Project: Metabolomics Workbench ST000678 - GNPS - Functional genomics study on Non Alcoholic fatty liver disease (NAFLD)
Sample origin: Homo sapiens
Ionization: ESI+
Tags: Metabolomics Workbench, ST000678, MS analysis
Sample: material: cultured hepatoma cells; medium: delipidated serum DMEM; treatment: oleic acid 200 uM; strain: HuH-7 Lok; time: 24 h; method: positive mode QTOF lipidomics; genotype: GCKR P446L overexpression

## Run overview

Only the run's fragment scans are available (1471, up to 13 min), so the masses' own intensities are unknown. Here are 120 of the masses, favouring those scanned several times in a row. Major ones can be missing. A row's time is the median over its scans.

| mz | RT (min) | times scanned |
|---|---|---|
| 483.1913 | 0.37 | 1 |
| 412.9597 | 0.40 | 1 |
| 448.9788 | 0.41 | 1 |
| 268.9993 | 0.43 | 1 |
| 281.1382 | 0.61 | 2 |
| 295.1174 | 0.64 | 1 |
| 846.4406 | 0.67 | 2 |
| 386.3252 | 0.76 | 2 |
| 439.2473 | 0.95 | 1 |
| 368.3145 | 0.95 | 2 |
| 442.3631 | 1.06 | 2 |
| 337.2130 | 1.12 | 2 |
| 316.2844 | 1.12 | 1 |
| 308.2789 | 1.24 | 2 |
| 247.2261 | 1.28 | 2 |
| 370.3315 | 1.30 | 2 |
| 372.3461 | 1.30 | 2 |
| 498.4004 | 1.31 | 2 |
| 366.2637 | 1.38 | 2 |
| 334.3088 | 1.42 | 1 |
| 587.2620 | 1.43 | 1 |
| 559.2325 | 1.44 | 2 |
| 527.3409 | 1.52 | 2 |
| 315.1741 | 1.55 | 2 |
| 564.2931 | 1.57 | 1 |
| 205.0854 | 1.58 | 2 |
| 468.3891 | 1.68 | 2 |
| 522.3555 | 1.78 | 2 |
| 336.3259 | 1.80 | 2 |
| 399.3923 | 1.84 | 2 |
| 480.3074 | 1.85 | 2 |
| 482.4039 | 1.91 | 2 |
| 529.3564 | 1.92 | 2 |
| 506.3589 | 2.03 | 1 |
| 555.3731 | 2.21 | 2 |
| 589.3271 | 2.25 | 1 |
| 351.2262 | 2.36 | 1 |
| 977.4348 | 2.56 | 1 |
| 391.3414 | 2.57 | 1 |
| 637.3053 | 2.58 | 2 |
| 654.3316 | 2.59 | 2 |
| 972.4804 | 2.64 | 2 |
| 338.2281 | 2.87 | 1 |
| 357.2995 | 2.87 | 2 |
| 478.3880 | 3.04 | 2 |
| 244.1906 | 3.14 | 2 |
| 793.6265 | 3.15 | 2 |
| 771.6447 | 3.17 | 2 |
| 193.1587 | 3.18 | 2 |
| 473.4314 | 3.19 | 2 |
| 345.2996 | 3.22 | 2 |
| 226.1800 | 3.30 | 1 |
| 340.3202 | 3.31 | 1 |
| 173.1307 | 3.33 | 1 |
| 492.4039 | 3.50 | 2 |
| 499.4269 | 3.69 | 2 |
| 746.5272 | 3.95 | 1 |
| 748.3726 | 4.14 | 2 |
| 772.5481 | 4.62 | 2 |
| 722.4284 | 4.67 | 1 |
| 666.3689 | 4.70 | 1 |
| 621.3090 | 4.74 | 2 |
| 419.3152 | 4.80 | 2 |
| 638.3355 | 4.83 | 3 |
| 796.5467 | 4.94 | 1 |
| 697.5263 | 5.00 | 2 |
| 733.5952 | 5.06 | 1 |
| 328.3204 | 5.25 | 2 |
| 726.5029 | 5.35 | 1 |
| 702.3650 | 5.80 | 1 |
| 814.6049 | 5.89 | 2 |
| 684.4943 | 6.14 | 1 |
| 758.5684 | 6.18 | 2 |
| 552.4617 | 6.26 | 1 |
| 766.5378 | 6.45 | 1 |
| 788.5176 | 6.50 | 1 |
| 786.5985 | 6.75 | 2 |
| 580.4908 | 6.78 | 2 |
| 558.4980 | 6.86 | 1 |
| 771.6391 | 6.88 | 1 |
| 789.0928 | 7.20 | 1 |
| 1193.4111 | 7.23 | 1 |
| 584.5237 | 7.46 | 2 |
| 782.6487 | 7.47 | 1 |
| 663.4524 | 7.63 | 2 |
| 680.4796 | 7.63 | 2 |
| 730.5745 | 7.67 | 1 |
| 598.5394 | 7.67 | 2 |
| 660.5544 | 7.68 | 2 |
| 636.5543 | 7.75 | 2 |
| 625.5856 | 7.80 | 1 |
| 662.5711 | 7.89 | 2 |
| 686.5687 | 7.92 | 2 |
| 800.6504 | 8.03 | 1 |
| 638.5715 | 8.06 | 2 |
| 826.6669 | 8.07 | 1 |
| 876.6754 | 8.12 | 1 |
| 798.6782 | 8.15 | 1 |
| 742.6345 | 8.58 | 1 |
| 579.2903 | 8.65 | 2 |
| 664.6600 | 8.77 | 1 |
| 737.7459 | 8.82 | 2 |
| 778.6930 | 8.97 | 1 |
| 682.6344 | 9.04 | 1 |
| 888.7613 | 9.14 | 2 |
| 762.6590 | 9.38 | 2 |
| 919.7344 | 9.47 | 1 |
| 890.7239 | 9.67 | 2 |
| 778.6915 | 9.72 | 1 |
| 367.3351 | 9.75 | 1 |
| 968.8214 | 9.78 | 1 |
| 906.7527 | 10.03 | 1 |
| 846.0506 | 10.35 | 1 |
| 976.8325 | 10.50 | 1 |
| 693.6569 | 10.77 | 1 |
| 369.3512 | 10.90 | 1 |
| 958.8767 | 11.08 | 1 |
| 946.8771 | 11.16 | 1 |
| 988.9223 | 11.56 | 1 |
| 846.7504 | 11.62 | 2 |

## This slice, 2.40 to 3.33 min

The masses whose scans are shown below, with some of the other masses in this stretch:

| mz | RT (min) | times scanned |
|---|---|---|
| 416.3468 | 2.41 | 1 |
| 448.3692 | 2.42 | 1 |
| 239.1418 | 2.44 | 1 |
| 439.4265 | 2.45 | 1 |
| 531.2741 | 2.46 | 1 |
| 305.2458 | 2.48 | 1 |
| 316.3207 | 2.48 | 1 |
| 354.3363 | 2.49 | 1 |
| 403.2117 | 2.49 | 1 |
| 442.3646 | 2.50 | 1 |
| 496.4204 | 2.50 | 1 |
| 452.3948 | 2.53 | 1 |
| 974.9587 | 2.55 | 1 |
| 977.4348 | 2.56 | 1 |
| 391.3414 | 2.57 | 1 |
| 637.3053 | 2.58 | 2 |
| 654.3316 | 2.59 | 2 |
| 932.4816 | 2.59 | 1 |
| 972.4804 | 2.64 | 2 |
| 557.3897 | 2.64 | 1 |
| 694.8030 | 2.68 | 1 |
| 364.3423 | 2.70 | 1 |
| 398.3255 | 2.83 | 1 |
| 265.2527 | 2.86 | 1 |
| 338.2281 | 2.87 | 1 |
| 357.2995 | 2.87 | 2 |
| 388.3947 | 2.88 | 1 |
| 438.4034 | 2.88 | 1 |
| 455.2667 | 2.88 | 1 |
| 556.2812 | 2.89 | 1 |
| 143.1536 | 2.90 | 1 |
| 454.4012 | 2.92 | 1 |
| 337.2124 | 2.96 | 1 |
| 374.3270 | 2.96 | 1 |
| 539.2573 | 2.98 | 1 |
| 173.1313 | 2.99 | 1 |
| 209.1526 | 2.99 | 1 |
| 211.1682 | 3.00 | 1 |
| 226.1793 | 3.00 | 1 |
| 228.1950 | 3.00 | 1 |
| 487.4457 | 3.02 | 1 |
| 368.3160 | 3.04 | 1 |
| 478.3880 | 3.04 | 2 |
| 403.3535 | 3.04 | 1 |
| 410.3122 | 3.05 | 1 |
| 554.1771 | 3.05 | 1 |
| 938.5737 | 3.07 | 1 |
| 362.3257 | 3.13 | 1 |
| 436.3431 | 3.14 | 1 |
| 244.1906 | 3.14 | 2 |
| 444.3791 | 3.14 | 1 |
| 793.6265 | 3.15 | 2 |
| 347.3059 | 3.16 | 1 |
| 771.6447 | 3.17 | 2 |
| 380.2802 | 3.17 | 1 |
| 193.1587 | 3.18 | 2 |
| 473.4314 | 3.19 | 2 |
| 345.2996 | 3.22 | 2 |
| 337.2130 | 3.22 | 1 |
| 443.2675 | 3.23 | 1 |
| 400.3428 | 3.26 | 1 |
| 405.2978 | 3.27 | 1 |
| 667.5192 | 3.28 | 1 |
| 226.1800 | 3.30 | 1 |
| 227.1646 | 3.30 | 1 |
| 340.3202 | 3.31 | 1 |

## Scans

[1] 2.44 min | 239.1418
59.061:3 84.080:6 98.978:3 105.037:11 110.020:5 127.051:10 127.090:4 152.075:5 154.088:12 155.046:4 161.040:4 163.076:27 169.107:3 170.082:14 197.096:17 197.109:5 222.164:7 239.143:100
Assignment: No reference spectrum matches. No confident formula. Precursor loses C3H6 to 197.096. By mass alone: 59.061 C2H7N2+.

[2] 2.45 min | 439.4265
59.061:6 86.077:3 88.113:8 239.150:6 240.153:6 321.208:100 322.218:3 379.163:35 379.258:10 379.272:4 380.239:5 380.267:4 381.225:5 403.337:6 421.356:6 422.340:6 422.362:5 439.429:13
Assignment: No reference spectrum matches. No confident formula. By mass alone: 88.113 C5H14N+, 59.061 C2H7N2+.

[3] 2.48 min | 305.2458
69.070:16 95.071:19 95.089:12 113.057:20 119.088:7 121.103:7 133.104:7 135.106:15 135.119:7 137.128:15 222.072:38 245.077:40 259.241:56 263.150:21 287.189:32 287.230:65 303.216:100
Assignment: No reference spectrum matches. No confident formula. Precursor loses CH2O2 to 259.241. By mass alone: 69.070 C5H9+.

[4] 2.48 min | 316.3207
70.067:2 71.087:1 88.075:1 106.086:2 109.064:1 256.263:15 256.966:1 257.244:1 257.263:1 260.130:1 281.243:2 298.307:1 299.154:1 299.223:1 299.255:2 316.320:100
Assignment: Ion formula probably C19H42NO2+. This scan alone may not settle the call.
Possible structures for C19H38O2 [M+NH4]+ (probability): FA 19:0, CCCCCCCCCCCCCCCCCCC(=O)O, p=0.15 | Methyl stearate, CCCCCCCCCCCCCCCCCC(=O)OC, p=0.05 | something else, p=0.80
Fragment ions: 88.075 = C4H10NO+ | 106.086 = C4H12NO2+ | 256.263 = C16H34NO+ (C3H8O lost) | 316.320 = C19H42NO2+ (precursor)

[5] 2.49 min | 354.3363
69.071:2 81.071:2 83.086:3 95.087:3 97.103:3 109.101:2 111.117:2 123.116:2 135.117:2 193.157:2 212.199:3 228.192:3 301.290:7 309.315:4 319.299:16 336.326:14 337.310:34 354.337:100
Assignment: Ion formula C22H44NO2+; adduct and structure open.
Fragment ions: 81.071 = C6H9+ | 83.086 = C6H11+ | 109.101 = C8H13+ | 111.117 = C8H15+ | 123.116 = C9H15+ | 135.117 = C10H15+ | 193.157 = C13H21O+ | 301.290 = C22H37+ (2 H2O + NH3 lost) | 309.315 = C21H41O+ (CH3NO lost) | 319.299 = C22H39O+ (H2O + NH3 lost) | 336.326 = C22H42NO+ (H2O lost) | 337.310 = C22H41O2+ (NH3 lost) | 354.337 = C22H44NO2+ (precursor)

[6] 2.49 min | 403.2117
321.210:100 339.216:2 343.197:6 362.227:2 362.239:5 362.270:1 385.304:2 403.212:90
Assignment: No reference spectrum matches. Tentative formulas, best first: C24H27N4O2+, score 0.09.

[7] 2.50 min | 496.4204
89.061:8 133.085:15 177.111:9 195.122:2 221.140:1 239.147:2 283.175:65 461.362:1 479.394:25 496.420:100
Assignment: C26H58NO7+; most likely C26H54O7 as [M+NH4]+. No structure assigned. Likely class: Organooxygen compounds.
Fragment ions: 283.175 = C12H27O7+ | 479.394 = C26H55O7+ (NH3 lost) | 496.420 = C26H58NO7+ (precursor)

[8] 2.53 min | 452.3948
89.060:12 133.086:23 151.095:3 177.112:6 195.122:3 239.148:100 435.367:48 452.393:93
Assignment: C24H54NO6+; most likely C24H50O6 as [M+NH4]+. No structure assigned. Likely class: Organooxygen compounds.
Possible structures for C24H50O6 [M+NH4]+ (probability): CCCCCCCCCCCCCCOCCOCCOCCOCCOCCO, p=0.43 | CCCCCCCCCCCCC(C)OCCOCCOCCOCCOCCO (in silico), p=0.05 | something else, p=0.52
Fragment ions: 239.148 = C10H23O6+ | 435.367 = C24H51O6+ (NH3 lost) | 452.393 = C24H54NO6+ (precursor)

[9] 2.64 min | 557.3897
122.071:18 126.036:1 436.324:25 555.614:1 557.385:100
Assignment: C32H53N4O2S+; most likely C32H53N4O2S as [M]+. No structure assigned. Likely class: Diazines.
Possible structures for C32H53N4O2S [M]+ (probability): CCCCCCCCC=CCCCCCCCCCC(=O)OCCc1sc[n+](Cc2cnc(C)nc2N)c1C (in silico), p=0.12 | CCCCCCCCC=CCCCCCCCCCC(=O)Nc1nc(C)ncc1C[n+]1csc(CCO)c1C (in silico), p=0.08 | something else, p=0.80
Fragment ions: 122.071 = C6H8N3+ | 436.324 = C26H46NO2S+ | 557.385 = C32H53N4O2S+ (precursor)

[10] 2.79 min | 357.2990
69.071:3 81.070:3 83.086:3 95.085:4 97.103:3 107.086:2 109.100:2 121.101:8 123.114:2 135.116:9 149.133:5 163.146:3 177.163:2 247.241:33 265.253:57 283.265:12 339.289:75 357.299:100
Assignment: C21H40O4, seen as [M+H]+: MG 18:1. Compound class: monoacylglycerol.
Fragment ions: 81.070 = C6H9+ | 83.086 = C6H11+ | 95.085 = C7H11+ | 107.086 = C8H11+ | 109.100 = C8H13+ | 121.101 = C9H13+ | 135.116 = C10H15+ | 149.133 = C11H17+ | 177.163 = C13H21+ | 247.241 = C18H31+ | 265.253 = C18H33O+ (C3H8O3 lost) | 339.289 = C21H39O3+ (H2O lost) | 357.299 = C21H41O4+ (precursor)

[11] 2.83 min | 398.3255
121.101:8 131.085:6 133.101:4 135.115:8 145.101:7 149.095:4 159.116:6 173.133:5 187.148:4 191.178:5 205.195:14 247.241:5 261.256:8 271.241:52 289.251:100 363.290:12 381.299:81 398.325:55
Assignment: Ion formula C23H44NO4+; adduct and structure open. Likely class: Glycerolipids.
Fragment ions: 121.101 = C9H13+ | 131.085 = C10H11+ | 133.101 = C10H13+ | 145.101 = C11H13+ | 159.116 = C12H15+ | 191.178 = C14H23+ | 205.195 = C15H25+ | 247.241 = C18H31+ | 261.256 = C19H33+ | 271.241 = C20H31+ | 289.251 = C20H33O+ | 363.290 = C23H39O3+ (H2O + NH3 lost) | 381.299 = C23H41O4+ (NH3 lost) | 398.325 = C23H44NO4+ (precursor)

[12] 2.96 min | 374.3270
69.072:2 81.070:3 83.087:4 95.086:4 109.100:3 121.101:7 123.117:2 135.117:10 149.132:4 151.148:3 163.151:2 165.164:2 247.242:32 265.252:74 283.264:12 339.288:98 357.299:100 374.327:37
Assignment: [M+NH4]+ of MG 18:1, C21H40O4.
Fragment ions: 121.101 = C9H13+ | 135.117 = C10H15+ | 149.132 = C11H17+ | 247.242 = C18H31+ | 265.252 = C18H33O+ | 283.264 = C18H35O2+ (C3H9NO2 lost) | 339.288 = C21H39O3+ (H2O + NH3 lost) | 357.299 = C21H41O4+ (NH3 lost) | 374.327 = C21H44NO4+ (precursor)

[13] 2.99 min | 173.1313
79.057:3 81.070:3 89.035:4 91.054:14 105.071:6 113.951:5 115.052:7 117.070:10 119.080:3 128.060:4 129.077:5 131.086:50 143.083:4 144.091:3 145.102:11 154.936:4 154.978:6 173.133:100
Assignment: Ion formula probably C13H17+. This scan alone may not settle the call.
Fragment ions: 81.070 = C6H9+ (C7H8 lost) | 91.054 = C7H7+ (C6H10 lost) | 117.070 = C9H9+ (C4H8 lost) | 131.086 = C10H11+ (C3H6 lost) | 173.133 = C13H17+ (precursor)

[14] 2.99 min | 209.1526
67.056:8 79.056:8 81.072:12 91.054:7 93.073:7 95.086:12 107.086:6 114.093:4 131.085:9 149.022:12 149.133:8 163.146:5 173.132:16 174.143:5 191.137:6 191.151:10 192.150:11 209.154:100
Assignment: Ion formula C13H21O2+; adduct and structure open. This scan alone may not settle the call.

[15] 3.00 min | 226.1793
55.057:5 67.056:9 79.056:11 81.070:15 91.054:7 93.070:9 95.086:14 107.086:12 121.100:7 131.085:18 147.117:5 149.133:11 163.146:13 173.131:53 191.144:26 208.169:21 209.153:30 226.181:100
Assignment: Ion formula C13H24NO2+; adduct and structure open.
Fragment ions: 81.070 = C6H9+ | 91.054 = C7H7+ | 93.070 = C7H9+ | 95.086 = C7H11+ | 107.086 = C8H11+ | 121.100 = C9H13+ | 131.085 = C10H11+ | 147.117 = C11H15+ | 149.133 = C11H17+ (C2H7NO2 lost) | 173.131 = C13H17+ (2 H2O + NH3 lost) | 208.169 = C13H22NO+ (H2O lost) | 209.153 = C13H21O2+ (NH3 lost) | 226.181 = C13H24NO2+ (precursor)

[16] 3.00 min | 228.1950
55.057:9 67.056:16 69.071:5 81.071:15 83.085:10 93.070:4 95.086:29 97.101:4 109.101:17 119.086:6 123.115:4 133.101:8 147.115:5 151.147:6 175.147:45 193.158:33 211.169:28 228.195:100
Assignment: Ion formula C13H26NO2+; adduct and structure open. Likely class: Fatty Acyls.
Fragment ions: 69.071 = C5H9+ | 83.085 = C6H11+ | 93.070 = C7H9+ | 95.086 = C7H11+ | 97.101 = C7H13+ | 109.101 = C8H13+ | 119.086 = C9H11+ | 133.101 = C10H13+ | 151.147 = C11H19+ (C2H7NO2 lost) | 175.147 = C13H19+ (2 H2O + NH3 lost) | 193.158 = C13H21O+ (H2O + NH3 lost) | 211.169 = C13H23O2+ (NH3 lost) | 228.195 = C13H26NO2+ (precursor)

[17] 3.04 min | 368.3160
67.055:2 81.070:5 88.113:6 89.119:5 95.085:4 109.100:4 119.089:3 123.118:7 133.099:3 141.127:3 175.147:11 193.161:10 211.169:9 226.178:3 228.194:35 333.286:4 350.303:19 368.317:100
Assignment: Ion formula C22H42NO3+; adduct and structure open.
Fragment ions: 67.055 = C5H7+ | 81.070 = C6H9+ | 88.113 = C5H14N+ | 95.085 = C7H11+ | 109.100 = C8H13+ | 141.127 = C9H17O+ | 175.147 = C13H19+ | 211.169 = C13H23O2+ | 228.194 = C13H26NO2+ | 350.303 = C22H40NO2+ (H2O lost) | 368.317 = C22H42NO3+ (precursor)

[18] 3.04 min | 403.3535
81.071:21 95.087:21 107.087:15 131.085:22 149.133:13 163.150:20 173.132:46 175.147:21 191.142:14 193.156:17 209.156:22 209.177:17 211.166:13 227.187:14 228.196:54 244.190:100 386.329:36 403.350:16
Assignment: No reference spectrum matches. Tentative formulas, best first: C22H47N2O4+, score 0.29. By mass alone: 173.132 C13H17+, 149.133 C11H17+, 131.085 C10H11+, 81.071 C6H9+.

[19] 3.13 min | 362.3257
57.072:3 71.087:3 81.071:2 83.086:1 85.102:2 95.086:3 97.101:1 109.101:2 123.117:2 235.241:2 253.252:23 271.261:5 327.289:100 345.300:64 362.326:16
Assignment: Likely the lipid MG 17:0 (C20H40O4, [M+NH4]+).
Fragment ions: 253.252 = C17H33O+ | 327.289 = C20H39O3+ (H2O + NH3 lost) | 345.300 = C20H41O4+ (NH3 lost) | 362.326 = C20H44NO4+ (precursor)

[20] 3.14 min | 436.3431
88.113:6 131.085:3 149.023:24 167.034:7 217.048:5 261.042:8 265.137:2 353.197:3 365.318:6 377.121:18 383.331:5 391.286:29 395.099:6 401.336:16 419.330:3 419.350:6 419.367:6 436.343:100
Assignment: Ion formula C26H46NO4+; adduct and structure open. This scan alone may not settle the call.

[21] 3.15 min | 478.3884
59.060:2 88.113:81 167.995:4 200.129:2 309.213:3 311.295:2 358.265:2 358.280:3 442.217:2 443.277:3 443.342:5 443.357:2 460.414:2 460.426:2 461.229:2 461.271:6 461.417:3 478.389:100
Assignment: Ion formula C29H52NO4+; adduct and structure open. This scan alone may not settle the call.

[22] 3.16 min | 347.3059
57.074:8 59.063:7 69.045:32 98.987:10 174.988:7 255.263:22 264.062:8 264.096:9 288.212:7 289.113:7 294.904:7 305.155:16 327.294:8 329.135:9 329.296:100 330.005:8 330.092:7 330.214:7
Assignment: Ion formula C20H41O4+; adduct and structure open. What was isolated is the M+2 isotope of that ion.

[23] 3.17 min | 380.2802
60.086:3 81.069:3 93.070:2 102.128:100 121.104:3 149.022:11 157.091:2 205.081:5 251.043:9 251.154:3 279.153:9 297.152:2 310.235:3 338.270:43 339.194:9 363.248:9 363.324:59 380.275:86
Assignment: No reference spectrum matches. No confident formula. Precursor loses C2H2O to 338.270. By mass alone: 102.128 C6H16N+.

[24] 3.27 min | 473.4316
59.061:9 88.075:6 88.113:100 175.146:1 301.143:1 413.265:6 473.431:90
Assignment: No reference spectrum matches. Tentative formulas, best first: C27H57N2O4+, score 0.30. By mass alone: 88.113 C5H14N+, 88.075 C4H10NO+.

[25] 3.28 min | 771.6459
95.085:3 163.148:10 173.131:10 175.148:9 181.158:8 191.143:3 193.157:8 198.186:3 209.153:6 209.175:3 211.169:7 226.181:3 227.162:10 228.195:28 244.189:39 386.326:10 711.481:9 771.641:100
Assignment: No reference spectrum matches. No confident formula. By mass alone: 163.148 C12H19+, 95.085 C7H11+.

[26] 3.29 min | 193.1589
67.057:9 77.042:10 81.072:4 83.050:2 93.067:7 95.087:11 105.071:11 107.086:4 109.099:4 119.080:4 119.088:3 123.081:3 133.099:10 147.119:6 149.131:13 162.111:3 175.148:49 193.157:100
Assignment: Ion formula C13H21O+; adduct and structure open. Possibly formed in the source.

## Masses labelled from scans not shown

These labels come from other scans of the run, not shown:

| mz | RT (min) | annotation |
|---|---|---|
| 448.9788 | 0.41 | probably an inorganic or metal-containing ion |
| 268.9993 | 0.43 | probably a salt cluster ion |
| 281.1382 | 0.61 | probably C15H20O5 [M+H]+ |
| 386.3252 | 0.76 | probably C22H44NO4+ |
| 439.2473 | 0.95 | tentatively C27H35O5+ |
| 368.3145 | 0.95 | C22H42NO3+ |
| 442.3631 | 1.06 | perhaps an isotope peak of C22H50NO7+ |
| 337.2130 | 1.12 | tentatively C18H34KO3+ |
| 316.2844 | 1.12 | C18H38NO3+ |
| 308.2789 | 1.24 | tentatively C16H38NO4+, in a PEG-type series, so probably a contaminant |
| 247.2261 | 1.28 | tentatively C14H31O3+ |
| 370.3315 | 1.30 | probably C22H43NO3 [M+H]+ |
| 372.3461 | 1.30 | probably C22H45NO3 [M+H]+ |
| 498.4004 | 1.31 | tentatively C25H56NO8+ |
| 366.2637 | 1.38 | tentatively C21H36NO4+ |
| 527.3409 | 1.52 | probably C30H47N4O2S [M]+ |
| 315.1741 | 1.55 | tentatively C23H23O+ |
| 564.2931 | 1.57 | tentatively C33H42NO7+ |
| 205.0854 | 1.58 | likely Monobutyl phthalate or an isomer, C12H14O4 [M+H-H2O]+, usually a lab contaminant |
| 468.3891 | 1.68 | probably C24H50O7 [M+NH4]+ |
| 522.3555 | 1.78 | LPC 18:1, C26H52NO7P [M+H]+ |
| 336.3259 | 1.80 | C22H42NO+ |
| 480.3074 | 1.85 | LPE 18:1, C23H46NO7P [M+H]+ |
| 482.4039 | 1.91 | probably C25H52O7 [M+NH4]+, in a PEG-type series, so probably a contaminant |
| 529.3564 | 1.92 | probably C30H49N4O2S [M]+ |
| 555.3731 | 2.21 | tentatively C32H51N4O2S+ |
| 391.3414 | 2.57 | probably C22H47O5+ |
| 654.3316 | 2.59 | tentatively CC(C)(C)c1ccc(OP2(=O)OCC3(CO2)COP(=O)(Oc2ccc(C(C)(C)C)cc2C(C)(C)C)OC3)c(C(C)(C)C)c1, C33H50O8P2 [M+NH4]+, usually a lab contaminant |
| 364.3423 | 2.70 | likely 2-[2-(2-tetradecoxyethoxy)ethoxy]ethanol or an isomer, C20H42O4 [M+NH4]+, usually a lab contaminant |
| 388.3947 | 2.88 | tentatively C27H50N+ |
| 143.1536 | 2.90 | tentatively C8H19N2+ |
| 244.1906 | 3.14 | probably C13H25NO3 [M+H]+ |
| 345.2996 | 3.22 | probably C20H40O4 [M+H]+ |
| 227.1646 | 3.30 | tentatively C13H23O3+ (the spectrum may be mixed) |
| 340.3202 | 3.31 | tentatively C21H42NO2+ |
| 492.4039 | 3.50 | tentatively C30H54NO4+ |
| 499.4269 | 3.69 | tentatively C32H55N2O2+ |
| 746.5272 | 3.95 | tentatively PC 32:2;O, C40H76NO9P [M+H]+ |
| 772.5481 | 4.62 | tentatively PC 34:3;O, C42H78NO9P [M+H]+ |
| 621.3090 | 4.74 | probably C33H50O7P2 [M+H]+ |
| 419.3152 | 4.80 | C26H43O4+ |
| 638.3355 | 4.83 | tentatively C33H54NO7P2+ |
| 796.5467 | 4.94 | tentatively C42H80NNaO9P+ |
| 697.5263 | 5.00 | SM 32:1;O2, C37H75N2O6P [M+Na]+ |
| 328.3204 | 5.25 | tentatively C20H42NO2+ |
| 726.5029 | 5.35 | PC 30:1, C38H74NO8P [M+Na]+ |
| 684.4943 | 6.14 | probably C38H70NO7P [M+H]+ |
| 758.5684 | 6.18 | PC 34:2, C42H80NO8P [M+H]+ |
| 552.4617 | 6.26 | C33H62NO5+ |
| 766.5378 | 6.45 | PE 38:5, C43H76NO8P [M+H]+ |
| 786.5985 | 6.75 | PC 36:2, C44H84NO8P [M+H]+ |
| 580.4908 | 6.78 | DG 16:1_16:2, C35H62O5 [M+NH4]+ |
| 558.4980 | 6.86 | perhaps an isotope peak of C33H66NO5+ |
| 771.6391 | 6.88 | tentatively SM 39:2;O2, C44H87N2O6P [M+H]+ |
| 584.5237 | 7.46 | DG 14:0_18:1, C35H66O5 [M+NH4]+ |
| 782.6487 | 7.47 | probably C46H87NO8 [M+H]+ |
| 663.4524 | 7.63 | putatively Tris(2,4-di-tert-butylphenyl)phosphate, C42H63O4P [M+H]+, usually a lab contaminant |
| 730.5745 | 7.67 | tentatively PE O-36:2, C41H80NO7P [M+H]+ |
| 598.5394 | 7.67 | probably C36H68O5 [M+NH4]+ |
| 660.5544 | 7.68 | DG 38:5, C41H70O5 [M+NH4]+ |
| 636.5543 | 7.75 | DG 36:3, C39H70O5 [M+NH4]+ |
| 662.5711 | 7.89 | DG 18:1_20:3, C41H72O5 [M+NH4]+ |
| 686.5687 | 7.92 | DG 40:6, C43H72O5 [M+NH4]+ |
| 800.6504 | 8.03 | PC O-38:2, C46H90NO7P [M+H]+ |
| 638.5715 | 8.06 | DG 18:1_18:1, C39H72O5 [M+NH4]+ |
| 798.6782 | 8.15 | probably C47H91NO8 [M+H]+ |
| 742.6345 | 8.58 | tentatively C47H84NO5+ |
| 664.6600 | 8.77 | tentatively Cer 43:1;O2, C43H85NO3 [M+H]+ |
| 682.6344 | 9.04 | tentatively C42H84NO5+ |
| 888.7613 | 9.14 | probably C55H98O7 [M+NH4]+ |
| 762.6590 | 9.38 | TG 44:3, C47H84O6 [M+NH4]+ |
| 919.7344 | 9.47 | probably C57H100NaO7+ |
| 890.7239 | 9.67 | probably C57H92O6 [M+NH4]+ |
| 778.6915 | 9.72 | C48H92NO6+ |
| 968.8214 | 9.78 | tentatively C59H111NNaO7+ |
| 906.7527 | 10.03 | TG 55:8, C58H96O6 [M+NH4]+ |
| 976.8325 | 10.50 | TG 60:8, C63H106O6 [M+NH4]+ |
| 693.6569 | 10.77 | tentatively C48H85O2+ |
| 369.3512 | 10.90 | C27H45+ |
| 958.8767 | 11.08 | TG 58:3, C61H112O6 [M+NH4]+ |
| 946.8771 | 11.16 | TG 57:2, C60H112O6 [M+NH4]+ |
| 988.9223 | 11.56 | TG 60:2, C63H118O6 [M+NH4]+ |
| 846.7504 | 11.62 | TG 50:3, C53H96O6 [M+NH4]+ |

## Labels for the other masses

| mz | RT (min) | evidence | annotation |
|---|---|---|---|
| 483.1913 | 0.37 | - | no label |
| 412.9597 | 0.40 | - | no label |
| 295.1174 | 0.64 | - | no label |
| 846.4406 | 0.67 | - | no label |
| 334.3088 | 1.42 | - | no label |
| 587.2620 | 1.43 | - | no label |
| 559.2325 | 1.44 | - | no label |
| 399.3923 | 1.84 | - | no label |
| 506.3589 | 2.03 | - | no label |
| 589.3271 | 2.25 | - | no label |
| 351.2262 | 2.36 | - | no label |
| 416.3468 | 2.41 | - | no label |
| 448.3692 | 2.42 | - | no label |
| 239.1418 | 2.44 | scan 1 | no label |
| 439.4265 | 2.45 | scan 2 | no label |
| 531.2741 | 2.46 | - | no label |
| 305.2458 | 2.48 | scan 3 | no label |
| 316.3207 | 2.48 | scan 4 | tentatively C19H42NO2+ |
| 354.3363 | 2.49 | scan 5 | C22H44NO2+ |
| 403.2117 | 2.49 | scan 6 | no label |
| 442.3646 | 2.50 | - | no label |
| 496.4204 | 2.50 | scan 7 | probably C26H54O7 [M+NH4]+, in a PEG-type series, so probably a contaminant |
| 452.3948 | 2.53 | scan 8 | probably C24H50O6 [M+NH4]+, in a PEG-type series, so probably a contaminant |
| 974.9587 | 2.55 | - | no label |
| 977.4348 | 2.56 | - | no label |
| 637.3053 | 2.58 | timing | probably [M+H]+ of the molecule that gives 654.3316 (C33H50O8P2), usually a lab contaminant |
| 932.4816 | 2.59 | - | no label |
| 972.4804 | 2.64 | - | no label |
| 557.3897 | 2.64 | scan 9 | probably C32H53N4O2S [M]+ |
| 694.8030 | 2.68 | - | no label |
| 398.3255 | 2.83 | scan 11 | C23H44NO4+ |
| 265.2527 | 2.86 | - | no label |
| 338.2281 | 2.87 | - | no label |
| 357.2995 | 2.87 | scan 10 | putatively MG 18:1, C21H40O4 [M+H]+ |
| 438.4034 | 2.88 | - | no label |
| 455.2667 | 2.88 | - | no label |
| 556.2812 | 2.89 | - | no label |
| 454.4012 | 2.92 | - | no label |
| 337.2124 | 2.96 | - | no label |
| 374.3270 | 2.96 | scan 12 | MG 18:1, C21H40O4 [M+NH4]+ |
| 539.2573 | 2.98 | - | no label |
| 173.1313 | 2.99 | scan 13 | tentatively C13H17+ |
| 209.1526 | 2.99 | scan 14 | probably C13H21O2+ |
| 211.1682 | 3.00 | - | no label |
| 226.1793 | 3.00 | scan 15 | C13H24NO2+ |
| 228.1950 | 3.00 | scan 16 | C13H26NO2+ |
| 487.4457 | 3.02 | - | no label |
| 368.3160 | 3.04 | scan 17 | C22H42NO3+ |
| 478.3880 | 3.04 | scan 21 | probably C29H52NO4+ |
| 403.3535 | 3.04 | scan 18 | no label |
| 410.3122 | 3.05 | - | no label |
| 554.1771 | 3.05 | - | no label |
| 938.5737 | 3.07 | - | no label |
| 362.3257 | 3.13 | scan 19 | likely MG 17:0, C20H40O4 [M+NH4]+ |
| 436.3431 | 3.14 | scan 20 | probably C26H46NO4+ |
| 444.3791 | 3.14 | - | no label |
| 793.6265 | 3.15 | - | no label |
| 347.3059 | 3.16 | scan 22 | perhaps an isotope peak of C20H41O4+ |
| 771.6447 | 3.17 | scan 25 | no label |
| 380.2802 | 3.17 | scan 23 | no label |
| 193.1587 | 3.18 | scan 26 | probably C13H21O+ |
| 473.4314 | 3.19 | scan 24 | no label |
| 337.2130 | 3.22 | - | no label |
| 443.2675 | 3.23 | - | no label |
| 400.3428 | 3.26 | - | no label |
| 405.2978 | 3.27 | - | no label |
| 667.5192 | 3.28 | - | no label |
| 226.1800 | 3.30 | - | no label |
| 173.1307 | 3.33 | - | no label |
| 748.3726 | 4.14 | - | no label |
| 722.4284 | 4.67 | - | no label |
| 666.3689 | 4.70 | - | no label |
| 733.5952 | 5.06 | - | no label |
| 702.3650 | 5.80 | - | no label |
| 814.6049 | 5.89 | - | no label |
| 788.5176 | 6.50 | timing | probably [M+Na]+ of the molecule that gives 766.5378 (PE 38:5) |
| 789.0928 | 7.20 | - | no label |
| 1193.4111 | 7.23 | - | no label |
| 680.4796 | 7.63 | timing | probably [M+NH4]+ of the molecule that gives 663.4524 (putatively Tris(2,4-di-tert-butylphenyl)phosphate), usually a lab contaminant |
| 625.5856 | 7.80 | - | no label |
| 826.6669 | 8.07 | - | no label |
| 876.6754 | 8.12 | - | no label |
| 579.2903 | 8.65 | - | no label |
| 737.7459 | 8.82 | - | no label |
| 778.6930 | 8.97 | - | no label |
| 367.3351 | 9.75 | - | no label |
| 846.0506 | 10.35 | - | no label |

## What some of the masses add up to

- At 2.59 min, 2 masses probably come from one molecule, tentatively CC(C)(C)c1ccc(OP2(=O)OCC3(CO2)COP(=O)(Oc2ccc(C(C)(C)C)cc2C(C)(C)C)OC3)c(C(C)(C)C)c1 (C33H50O8P2), usually a lab contaminant: 654.3316 [M+NH4]+ and 637.3053 [M+H]+.
- At 6.45 min, 2 masses probably come from one molecule, PE 38:5 (C43H76NO8P): 766.5378 [M+H]+ and 788.5176 [M+Na]+.
- At 7.63 min, 2 masses probably come from one molecule, putatively Tris(2,4-di-tert-butylphenyl)phosphate (C42H63O4P), usually a lab contaminant: 663.4524 [M+H]+ and 680.4796 [M+NH4]+.